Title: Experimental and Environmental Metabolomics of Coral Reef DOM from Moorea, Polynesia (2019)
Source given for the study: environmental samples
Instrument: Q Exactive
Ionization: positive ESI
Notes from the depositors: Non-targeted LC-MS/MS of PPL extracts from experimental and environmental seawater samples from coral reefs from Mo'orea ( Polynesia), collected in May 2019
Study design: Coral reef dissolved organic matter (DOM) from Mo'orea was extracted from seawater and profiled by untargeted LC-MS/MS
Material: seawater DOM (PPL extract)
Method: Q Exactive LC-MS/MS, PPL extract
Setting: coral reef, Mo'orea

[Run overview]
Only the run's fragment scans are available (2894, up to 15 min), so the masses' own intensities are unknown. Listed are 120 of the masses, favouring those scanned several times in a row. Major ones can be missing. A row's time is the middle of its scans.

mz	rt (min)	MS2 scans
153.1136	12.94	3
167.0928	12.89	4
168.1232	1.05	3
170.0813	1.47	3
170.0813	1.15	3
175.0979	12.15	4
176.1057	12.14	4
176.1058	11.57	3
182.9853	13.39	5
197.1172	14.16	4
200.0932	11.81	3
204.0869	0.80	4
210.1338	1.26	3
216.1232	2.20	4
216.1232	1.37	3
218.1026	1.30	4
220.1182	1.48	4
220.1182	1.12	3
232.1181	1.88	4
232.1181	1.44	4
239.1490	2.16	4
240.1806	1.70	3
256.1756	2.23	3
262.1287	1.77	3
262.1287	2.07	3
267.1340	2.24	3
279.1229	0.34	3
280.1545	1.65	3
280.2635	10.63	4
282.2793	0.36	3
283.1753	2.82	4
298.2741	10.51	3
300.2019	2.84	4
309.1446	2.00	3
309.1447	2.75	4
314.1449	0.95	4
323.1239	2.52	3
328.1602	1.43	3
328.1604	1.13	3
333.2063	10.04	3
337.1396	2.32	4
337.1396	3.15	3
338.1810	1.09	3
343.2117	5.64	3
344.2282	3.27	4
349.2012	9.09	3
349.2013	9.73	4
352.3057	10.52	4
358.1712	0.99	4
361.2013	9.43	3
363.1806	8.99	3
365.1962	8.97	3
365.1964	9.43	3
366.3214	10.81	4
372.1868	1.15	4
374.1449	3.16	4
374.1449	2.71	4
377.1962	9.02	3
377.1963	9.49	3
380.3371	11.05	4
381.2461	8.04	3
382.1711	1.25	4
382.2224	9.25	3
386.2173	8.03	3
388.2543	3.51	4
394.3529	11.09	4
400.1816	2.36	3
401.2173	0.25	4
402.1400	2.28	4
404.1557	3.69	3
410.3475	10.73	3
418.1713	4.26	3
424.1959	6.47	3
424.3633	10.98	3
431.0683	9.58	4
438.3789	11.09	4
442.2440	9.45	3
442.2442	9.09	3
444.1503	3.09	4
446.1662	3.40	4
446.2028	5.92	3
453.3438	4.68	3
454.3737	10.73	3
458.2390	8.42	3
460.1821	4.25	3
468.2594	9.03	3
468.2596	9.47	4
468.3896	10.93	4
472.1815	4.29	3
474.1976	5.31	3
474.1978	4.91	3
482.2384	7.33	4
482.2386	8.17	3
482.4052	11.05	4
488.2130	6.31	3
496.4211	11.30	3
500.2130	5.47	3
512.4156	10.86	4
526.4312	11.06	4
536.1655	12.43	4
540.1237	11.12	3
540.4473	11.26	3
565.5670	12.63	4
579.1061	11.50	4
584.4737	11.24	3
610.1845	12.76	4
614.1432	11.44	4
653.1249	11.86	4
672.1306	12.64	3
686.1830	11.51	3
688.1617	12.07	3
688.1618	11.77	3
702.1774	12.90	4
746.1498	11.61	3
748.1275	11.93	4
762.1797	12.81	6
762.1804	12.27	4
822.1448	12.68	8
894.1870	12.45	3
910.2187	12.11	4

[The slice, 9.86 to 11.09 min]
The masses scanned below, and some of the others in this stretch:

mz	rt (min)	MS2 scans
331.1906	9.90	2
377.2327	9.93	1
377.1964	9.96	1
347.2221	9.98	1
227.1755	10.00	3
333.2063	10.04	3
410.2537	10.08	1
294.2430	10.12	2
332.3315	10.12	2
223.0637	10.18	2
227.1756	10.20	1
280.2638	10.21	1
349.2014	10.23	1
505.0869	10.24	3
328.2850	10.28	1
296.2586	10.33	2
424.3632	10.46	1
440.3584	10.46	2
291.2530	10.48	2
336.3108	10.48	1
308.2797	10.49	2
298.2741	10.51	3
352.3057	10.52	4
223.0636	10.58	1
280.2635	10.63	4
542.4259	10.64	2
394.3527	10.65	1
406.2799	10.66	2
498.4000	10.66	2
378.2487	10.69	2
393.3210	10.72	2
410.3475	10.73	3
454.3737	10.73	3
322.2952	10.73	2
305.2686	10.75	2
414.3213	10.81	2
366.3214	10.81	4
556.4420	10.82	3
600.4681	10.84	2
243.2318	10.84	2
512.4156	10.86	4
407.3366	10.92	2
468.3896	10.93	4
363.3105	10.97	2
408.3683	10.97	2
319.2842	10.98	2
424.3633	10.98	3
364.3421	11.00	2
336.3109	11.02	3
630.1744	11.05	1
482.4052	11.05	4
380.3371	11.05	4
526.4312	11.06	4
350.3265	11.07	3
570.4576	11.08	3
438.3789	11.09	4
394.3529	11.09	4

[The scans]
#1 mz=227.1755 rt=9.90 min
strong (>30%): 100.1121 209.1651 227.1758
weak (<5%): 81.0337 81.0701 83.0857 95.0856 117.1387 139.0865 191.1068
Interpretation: The ion is C12H23N2O2+. (p = 1.00).
Peak formulas, by exact mass: 83.0857 C6H11+; 100.1121 C6H14N+; 209.1651 C12H21N2O+; 227.1758 C12H23N2O2+ precursor

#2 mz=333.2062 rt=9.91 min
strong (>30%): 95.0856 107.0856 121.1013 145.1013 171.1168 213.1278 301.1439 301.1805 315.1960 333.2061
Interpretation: The ion is C20H29O4+. (p = 0.99).
Peak formulas, by exact mass: 95.0856 C7H11+; 107.0856 C8H11+; 121.1013 C9H13+; 145.1013 C11H13+; 171.1168 C13H15+; 213.1278 C15H17O+; 301.1805 C19H25O3+; 315.1960 C20H27O3+; 333.2061 C20H29O4+ precursor

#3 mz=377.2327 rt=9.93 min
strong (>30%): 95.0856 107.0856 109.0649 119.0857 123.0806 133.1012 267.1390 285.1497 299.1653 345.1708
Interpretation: C22H33O5+; most likely C22H32O5 as [M+H]+. No structure assigned. (p = 0.71).
Structure candidates for C22H32O5 [M+H]+, most likely first: COC1=CC(C)C2CC3OC(OC)CC4C(C)C(=O)CC(C2(C)C1=O)C34C, p=6%; COC1(C)CCC=C(C)CCC2=C(C)C(=O)OC2C=C(C)CCC1OC=O, p=4%; something else, p=90%
Peak formulas, by exact mass: 95.0856 C7H11+; 107.0856 C8H11+; 109.0649 C7H9O+; 119.0857 C9H11+; 123.0806 C8H11O+; 133.1012 C10H13+; 299.1653 C19H23O3+

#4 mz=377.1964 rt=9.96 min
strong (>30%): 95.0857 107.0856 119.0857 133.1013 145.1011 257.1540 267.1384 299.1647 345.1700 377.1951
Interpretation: The ion is C21H29O6+. (p = 0.99).
Peak formulas, by exact mass: 95.0857 C7H11+; 107.0856 C8H11+; 119.0857 C9H11+; 133.1013 C10H13+; 145.1011 C11H13+; 257.1540 C17H21O2+; 267.1384 C18H19O2+; 299.1647 C19H23O3+; 345.1700 C20H25O5+; 377.1951 C21H29O6+ precursor

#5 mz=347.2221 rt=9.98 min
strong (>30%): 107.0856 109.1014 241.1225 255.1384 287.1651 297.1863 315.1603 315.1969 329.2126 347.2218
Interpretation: The ion is C21H31O4+. (p = 1.00).
Peak formulas, by exact mass: 107.0856 C8H11+; 109.1014 C8H13+; 287.1651 C18H23O3+; 315.1969 C20H27O3+; 329.2126 C21H29O3+; 347.2218 C21H31O4+ precursor

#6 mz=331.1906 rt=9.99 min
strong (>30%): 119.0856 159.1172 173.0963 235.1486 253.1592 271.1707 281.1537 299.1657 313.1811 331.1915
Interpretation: The ion is C20H27O4+. (p = 1.00).
Peak formulas, by exact mass: 119.0856 C9H11+; 159.1172 C12H15+; 173.0963 C12H13O+; 235.1486 C18H19+; 253.1592 C18H21O+; 281.1537 C19H21O2+; 313.1811 C20H25O3+; 331.1915 C20H27O4+ precursor

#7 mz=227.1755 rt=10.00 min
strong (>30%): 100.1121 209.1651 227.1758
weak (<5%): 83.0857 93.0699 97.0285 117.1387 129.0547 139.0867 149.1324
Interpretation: The ion is C12H23N2O2+. (p = 1.00).
Peak formulas, by exact mass: 83.0857 C6H11+; 100.1121 C6H14N+; 209.1651 C12H21N2O+; 227.1758 C12H23N2O2+ precursor

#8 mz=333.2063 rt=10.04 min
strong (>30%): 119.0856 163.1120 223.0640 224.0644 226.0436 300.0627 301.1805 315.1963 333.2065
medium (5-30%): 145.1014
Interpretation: C20H29O4+; most likely C20H28O4 as [M+H]+. No structure assigned. (p = 0.81).
Peak formulas, by exact mass: 119.0856 C9H11+; 145.1014 C11H13+; 163.1120 C11H15O+; 301.1805 C19H25O3+; 315.1963 C20H27O3+; 333.2065 C20H29O4+ precursor

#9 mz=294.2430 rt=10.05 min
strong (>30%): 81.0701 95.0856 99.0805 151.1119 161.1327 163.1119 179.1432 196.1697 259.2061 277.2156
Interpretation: The ion is C18H32NO2+. (p = 0.99).
Peak formulas, by exact mass: 81.0701 C6H9+; 95.0856 C7H11+; 99.0805 C6H11O+; 151.1119 C10H15O+; 161.1327 C12H17+; 163.1119 C11H15O+; 179.1432 C12H19O+; 196.1697 C12H22NO+; 259.2061 C18H27O+; 277.2156 C18H29O2+

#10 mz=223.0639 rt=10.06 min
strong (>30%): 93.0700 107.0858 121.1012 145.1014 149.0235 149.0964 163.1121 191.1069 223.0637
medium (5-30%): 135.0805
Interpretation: Small ions: 135.0805 C9H11O+, 107.0858 C8H11+, 93.0700 C7H9+.

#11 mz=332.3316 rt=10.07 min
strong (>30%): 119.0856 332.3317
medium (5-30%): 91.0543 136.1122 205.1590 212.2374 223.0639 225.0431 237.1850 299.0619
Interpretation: The ion is C23H42N+. (p = 0.91).
Peak formulas, by exact mass: 91.0543 C7H7+; 119.0856 C9H11+; 136.1122 C9H14N+; 212.2374 C14H30N+; 332.3317 C23H42N+ precursor

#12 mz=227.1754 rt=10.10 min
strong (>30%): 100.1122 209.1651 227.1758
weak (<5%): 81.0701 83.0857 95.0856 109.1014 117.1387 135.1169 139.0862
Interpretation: The ion is C12H23N2O2+. (p = 1.00).
Peak formulas, by exact mass: 83.0857 C6H11+; 100.1122 C6H14N+; 209.1651 C12H21N2O+; 227.1758 C12H23N2O2+ precursor

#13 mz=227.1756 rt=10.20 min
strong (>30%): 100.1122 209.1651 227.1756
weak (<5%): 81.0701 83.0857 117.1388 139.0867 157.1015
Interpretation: The ion is C12H23N2O2+. (p = 1.00).
Peak formulas, by exact mass: 100.1122 C6H14N+; 209.1651 C12H21N2O+; 227.1756 C12H23N2O2+ precursor

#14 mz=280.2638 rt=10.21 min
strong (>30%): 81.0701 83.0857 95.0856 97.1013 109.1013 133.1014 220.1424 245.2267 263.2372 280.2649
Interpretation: Probably FA 18:2 amide, C18H33NO, as [M+H]+. (p = 0.78).
Peak formulas, by exact mass: 81.0701 C6H9+; 83.0857 C6H11+; 95.0856 C7H11+; 97.1013 C7H13+; 109.1013 C8H13+; 133.1014 C10H13+; 245.2267 C18H29+; 263.2372 C18H31O+; 280.2649 C18H34NO+ precursor

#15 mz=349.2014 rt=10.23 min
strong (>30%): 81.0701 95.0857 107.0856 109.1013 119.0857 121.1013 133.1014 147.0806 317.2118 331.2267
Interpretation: C20H29O5+; most likely C20H28O5 as [M+H]+. No structure assigned. (p = 0.84).
Peak formulas, by exact mass: 81.0701 C6H9+; 95.0857 C7H11+; 107.0856 C8H11+; 109.1013 C8H13+; 119.0857 C9H11+; 121.1013 C9H13+; 133.1014 C10H13+; 147.0806 C10H11O+

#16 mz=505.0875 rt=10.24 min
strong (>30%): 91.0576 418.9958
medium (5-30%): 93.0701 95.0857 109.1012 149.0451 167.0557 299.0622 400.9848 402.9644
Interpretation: Small ions: 149.0451 C5H9O5+, 109.1012 C8H13+, 95.0857 C7H11+, 93.0701 C7H9+.

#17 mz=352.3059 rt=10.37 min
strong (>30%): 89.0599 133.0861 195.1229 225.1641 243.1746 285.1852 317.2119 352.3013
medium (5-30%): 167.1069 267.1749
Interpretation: C18H42NO5+; most likely C18H38O5 as [M+NH4]+. No structure assigned.

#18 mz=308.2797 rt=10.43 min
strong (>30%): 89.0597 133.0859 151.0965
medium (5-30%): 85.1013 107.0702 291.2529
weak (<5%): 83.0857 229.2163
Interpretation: [M+NH4]+ of C16H34O4; a weak lead is 2-[2-(2-decoxyethoxy)ethoxy]ethanol, CCCCCCCCCCOCCOCCOCCO or something close to it. (p = 0.56).
Peak formulas, by exact mass: 85.1013 C6H13+; 107.0702 C4H11O3+; 151.0965 C6H15O4+; 291.2529 C16H35O4+

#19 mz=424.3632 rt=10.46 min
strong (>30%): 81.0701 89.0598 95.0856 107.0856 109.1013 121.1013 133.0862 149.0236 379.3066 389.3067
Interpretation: [M+NH4]+ of C22H46O6; a weak lead is Laureth-5, CCCCCCCCCCCCOCCOCCOCCOCCOCCO or something close to it. This scan alone may not settle the call. (p = 0.69).
Peak formulas, by exact mass: 81.0701 C6H9+; 95.0856 C7H11+; 107.0856 C8H11+; 109.1013 C8H13+; 121.1013 C9H13+; 379.3066 C20H43O6+

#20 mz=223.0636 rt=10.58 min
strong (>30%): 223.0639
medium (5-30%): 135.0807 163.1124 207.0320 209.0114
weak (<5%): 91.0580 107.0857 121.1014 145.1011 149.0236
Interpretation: Small ions: 135.0807 C9H11O+, 107.0857 C8H11+.

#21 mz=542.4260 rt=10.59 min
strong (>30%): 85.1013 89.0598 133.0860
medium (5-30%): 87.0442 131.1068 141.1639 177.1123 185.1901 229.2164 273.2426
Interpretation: [M+NH4]+ of C27H56O9; a weak lead is CCCCCCCCCCCOCCOCCOCCOCCOCCOCCOCCOCCO or something close to it. (p = 0.50).
Peak formulas, by exact mass: 85.1013 C6H13+; 87.0442 C4H7O2+; 89.0598 C4H9O2+; 131.1068 C7H15O2+; 133.0860 C6H13O3+; 141.1639 C10H21+; 177.1123 C8H17O4+; 185.1901 C12H25O+; 229.2164 C14H29O2+; 273.2426 C16H33O3+

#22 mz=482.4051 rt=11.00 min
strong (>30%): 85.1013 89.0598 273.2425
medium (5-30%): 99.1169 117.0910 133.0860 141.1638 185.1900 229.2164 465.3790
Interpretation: [M+NH4]+ of C25H52O7; a weak lead is CCCCCCCCCCCCCOCCOCCOCCOCCOCCOCCO or something close to it. (p = 0.51). Class: Organooxygen compounds.
Peak formulas, by exact mass: 85.1013 C6H13+; 99.1169 C7H15+; 117.0910 C6H13O2+; 141.1638 C10H21+; 185.1900 C12H25O+; 229.2164 C14H29O2+; 465.3790 C25H53O7+

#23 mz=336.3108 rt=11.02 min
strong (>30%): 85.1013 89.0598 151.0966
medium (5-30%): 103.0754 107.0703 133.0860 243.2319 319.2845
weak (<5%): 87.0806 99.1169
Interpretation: [M+NH4]+ of C18H38O4; probably Triethylene Glycol Monododecyl Ether, CCCCCCCCCCCCOCCOCCOCCO or a near isomer. (p = 0.72).
Peak formulas, by exact mass: 85.1013 C6H13+; 87.0806 C5H11O+; 99.1169 C7H15+; 103.0754 C5H11O2+; 107.0703 C4H11O3+; 151.0966 C6H15O4+; 243.2319 C15H31O2+; 319.2845 C18H39O4+

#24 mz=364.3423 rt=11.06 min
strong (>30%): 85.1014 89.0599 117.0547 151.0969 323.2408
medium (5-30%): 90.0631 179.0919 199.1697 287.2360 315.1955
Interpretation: C20H46NO4+; most likely C20H42O4 as [M+NH4]+. No structure assigned. (p = 0.75).
Structure candidates for C20H42O4 [M+NH4]+, most likely first: 2-[2-(2-tetradecoxyethoxy)ethoxy]ethanol, CCCCCCCCCCCCCCOCCOCCOCCO, p=45%; something else, p=55%
Peak formulas, by exact mass: 85.1014 C6H13+; 117.0547 C5H9O3+; 151.0969 C6H15O4+; 199.1697 C12H23O2+

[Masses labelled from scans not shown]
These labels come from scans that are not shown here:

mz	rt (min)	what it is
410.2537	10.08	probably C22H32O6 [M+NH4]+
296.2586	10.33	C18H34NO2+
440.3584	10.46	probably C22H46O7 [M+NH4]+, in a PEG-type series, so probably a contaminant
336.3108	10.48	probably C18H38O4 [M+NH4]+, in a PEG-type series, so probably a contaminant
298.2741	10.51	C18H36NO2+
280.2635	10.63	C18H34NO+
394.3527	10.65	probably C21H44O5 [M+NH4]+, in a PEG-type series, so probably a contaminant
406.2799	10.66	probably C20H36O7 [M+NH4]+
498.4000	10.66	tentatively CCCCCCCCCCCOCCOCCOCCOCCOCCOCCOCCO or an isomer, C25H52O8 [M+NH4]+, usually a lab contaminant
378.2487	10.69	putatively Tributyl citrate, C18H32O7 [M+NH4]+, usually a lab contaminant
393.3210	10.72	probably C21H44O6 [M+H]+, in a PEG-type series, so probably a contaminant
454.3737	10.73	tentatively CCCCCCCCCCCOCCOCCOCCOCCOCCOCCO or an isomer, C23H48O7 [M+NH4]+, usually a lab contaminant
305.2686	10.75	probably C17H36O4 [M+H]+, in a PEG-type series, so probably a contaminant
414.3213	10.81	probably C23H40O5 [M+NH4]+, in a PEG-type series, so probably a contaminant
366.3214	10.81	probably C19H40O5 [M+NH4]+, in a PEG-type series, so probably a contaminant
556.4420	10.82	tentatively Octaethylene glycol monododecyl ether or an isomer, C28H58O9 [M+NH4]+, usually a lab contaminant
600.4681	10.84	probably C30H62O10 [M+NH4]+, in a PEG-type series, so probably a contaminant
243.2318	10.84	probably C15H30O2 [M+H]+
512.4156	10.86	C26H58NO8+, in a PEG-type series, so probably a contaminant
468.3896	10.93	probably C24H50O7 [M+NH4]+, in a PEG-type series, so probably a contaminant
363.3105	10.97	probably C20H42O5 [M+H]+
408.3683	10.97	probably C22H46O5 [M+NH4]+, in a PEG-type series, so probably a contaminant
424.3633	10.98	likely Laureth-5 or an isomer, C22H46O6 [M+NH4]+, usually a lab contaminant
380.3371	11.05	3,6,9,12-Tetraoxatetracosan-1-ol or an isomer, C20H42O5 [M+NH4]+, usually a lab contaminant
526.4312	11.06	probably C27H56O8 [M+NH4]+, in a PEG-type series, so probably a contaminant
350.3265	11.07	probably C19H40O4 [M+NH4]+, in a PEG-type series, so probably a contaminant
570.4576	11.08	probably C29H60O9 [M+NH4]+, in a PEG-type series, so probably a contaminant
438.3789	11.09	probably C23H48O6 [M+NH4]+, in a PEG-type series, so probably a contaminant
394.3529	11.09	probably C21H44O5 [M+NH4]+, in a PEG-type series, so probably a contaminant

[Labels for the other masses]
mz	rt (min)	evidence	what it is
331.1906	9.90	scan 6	C20H27O4+
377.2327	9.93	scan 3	probably C22H32O5 [M+H]+
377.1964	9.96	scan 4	C21H29O6+
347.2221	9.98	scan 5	C21H31O4+
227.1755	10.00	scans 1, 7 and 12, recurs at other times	C12H23N2O2+ (perhaps background, or a peak's tail)
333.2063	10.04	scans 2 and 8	probably C20H28O4 [M+H]+
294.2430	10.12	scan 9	C18H32NO2+
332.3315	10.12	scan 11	C23H42N+
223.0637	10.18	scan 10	unlabelled
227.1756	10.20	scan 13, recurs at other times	C12H23N2O2+ (perhaps background, or a peak's tail)
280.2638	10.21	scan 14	likely FA 18:2 amide, C18H33NO [M+H]+
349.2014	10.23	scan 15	probably C20H28O5 [M+H]+
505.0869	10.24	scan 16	unlabelled
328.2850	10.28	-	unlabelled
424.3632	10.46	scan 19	tentatively Laureth-5 or an isomer, C22H46O6 [M+NH4]+, usually a lab contaminant
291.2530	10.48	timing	probably [M+H]+ of the molecule that gives 308.2797 (tentatively 2-[2-(2-decoxyethoxy)ethoxy]ethanol or an isomer), usually a lab contaminant
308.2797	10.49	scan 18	tentatively 2-[2-(2-decoxyethoxy)ethoxy]ethanol or an isomer, C16H34O4 [M+NH4]+, usually a lab contaminant
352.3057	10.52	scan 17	probably C18H38O5 [M+NH4]+, in a PEG-type series, so probably a contaminant
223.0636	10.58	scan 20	unlabelled
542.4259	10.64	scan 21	tentatively CCCCCCCCCCCOCCOCCOCCOCCOCCOCCOCCOCCO or an isomer, C27H56O9 [M+NH4]+, usually a lab contaminant
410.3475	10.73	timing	probably [M+NH4]+ of the molecule that gives 393.3210 (C21H44O6), in a PEG-type series, so probably a contaminant
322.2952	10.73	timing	probably [M+NH4]+ of the molecule that gives 305.2686 (C17H36O4), in a PEG-type series, so probably a contaminant
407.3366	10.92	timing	probably [M+H]+ of the molecule that gives 424.3633 (likely Laureth-5 or an isomer), usually a lab contaminant
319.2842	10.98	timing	probably [M+H]+ of the molecule that gives 336.3109 (likely Triethylene Glycol Monododecyl Ether or an isomer), usually a lab contaminant
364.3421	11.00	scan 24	probably C20H42O4 [M+NH4]+, in a PEG-type series, so probably a contaminant
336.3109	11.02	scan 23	likely Triethylene Glycol Monododecyl Ether or an isomer, C18H38O4 [M+NH4]+, usually a lab contaminant
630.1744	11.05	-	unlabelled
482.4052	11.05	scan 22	tentatively CCCCCCCCCCCCCOCCOCCOCCOCCOCCOCCO or an isomer, C25H52O7 [M+NH4]+, usually a lab contaminant

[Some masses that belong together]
- At 10.49 min, 2 masses probably come from one molecule, tentatively 2-[2-(2-decoxyethoxy)ethoxy]ethanol or an isomer (C16H34O4), usually a lab contaminant: 308.2797 [M+NH4]+ and 291.2530 [M+H]+.
- At 10.72 min, 2 masses probably come from one molecule, C21H44O6, in a PEG-type series, so probably a contaminant: 393.3210 [M+H]+ and 410.3475 [M+NH4]+.
- At 10.75 min, 2 masses probably come from one molecule, C17H36O4, in a PEG-type series, so probably a contaminant: 305.2686 [M+H]+ and 322.2952 [M+NH4]+.
- At 10.98 min, 2 masses probably come from one molecule, likely Laureth-5 or an isomer (C22H46O6), usually a lab contaminant: 424.3633 [M+NH4]+ and 407.3366 [M+H]+.
- At 11.02 min, 2 masses probably come from one molecule, likely Triethylene Glycol Monododecyl Ether or an isomer (C18H38O4), usually a lab contaminant: 336.3109 [M+NH4]+ and 319.2842 [M+H]+.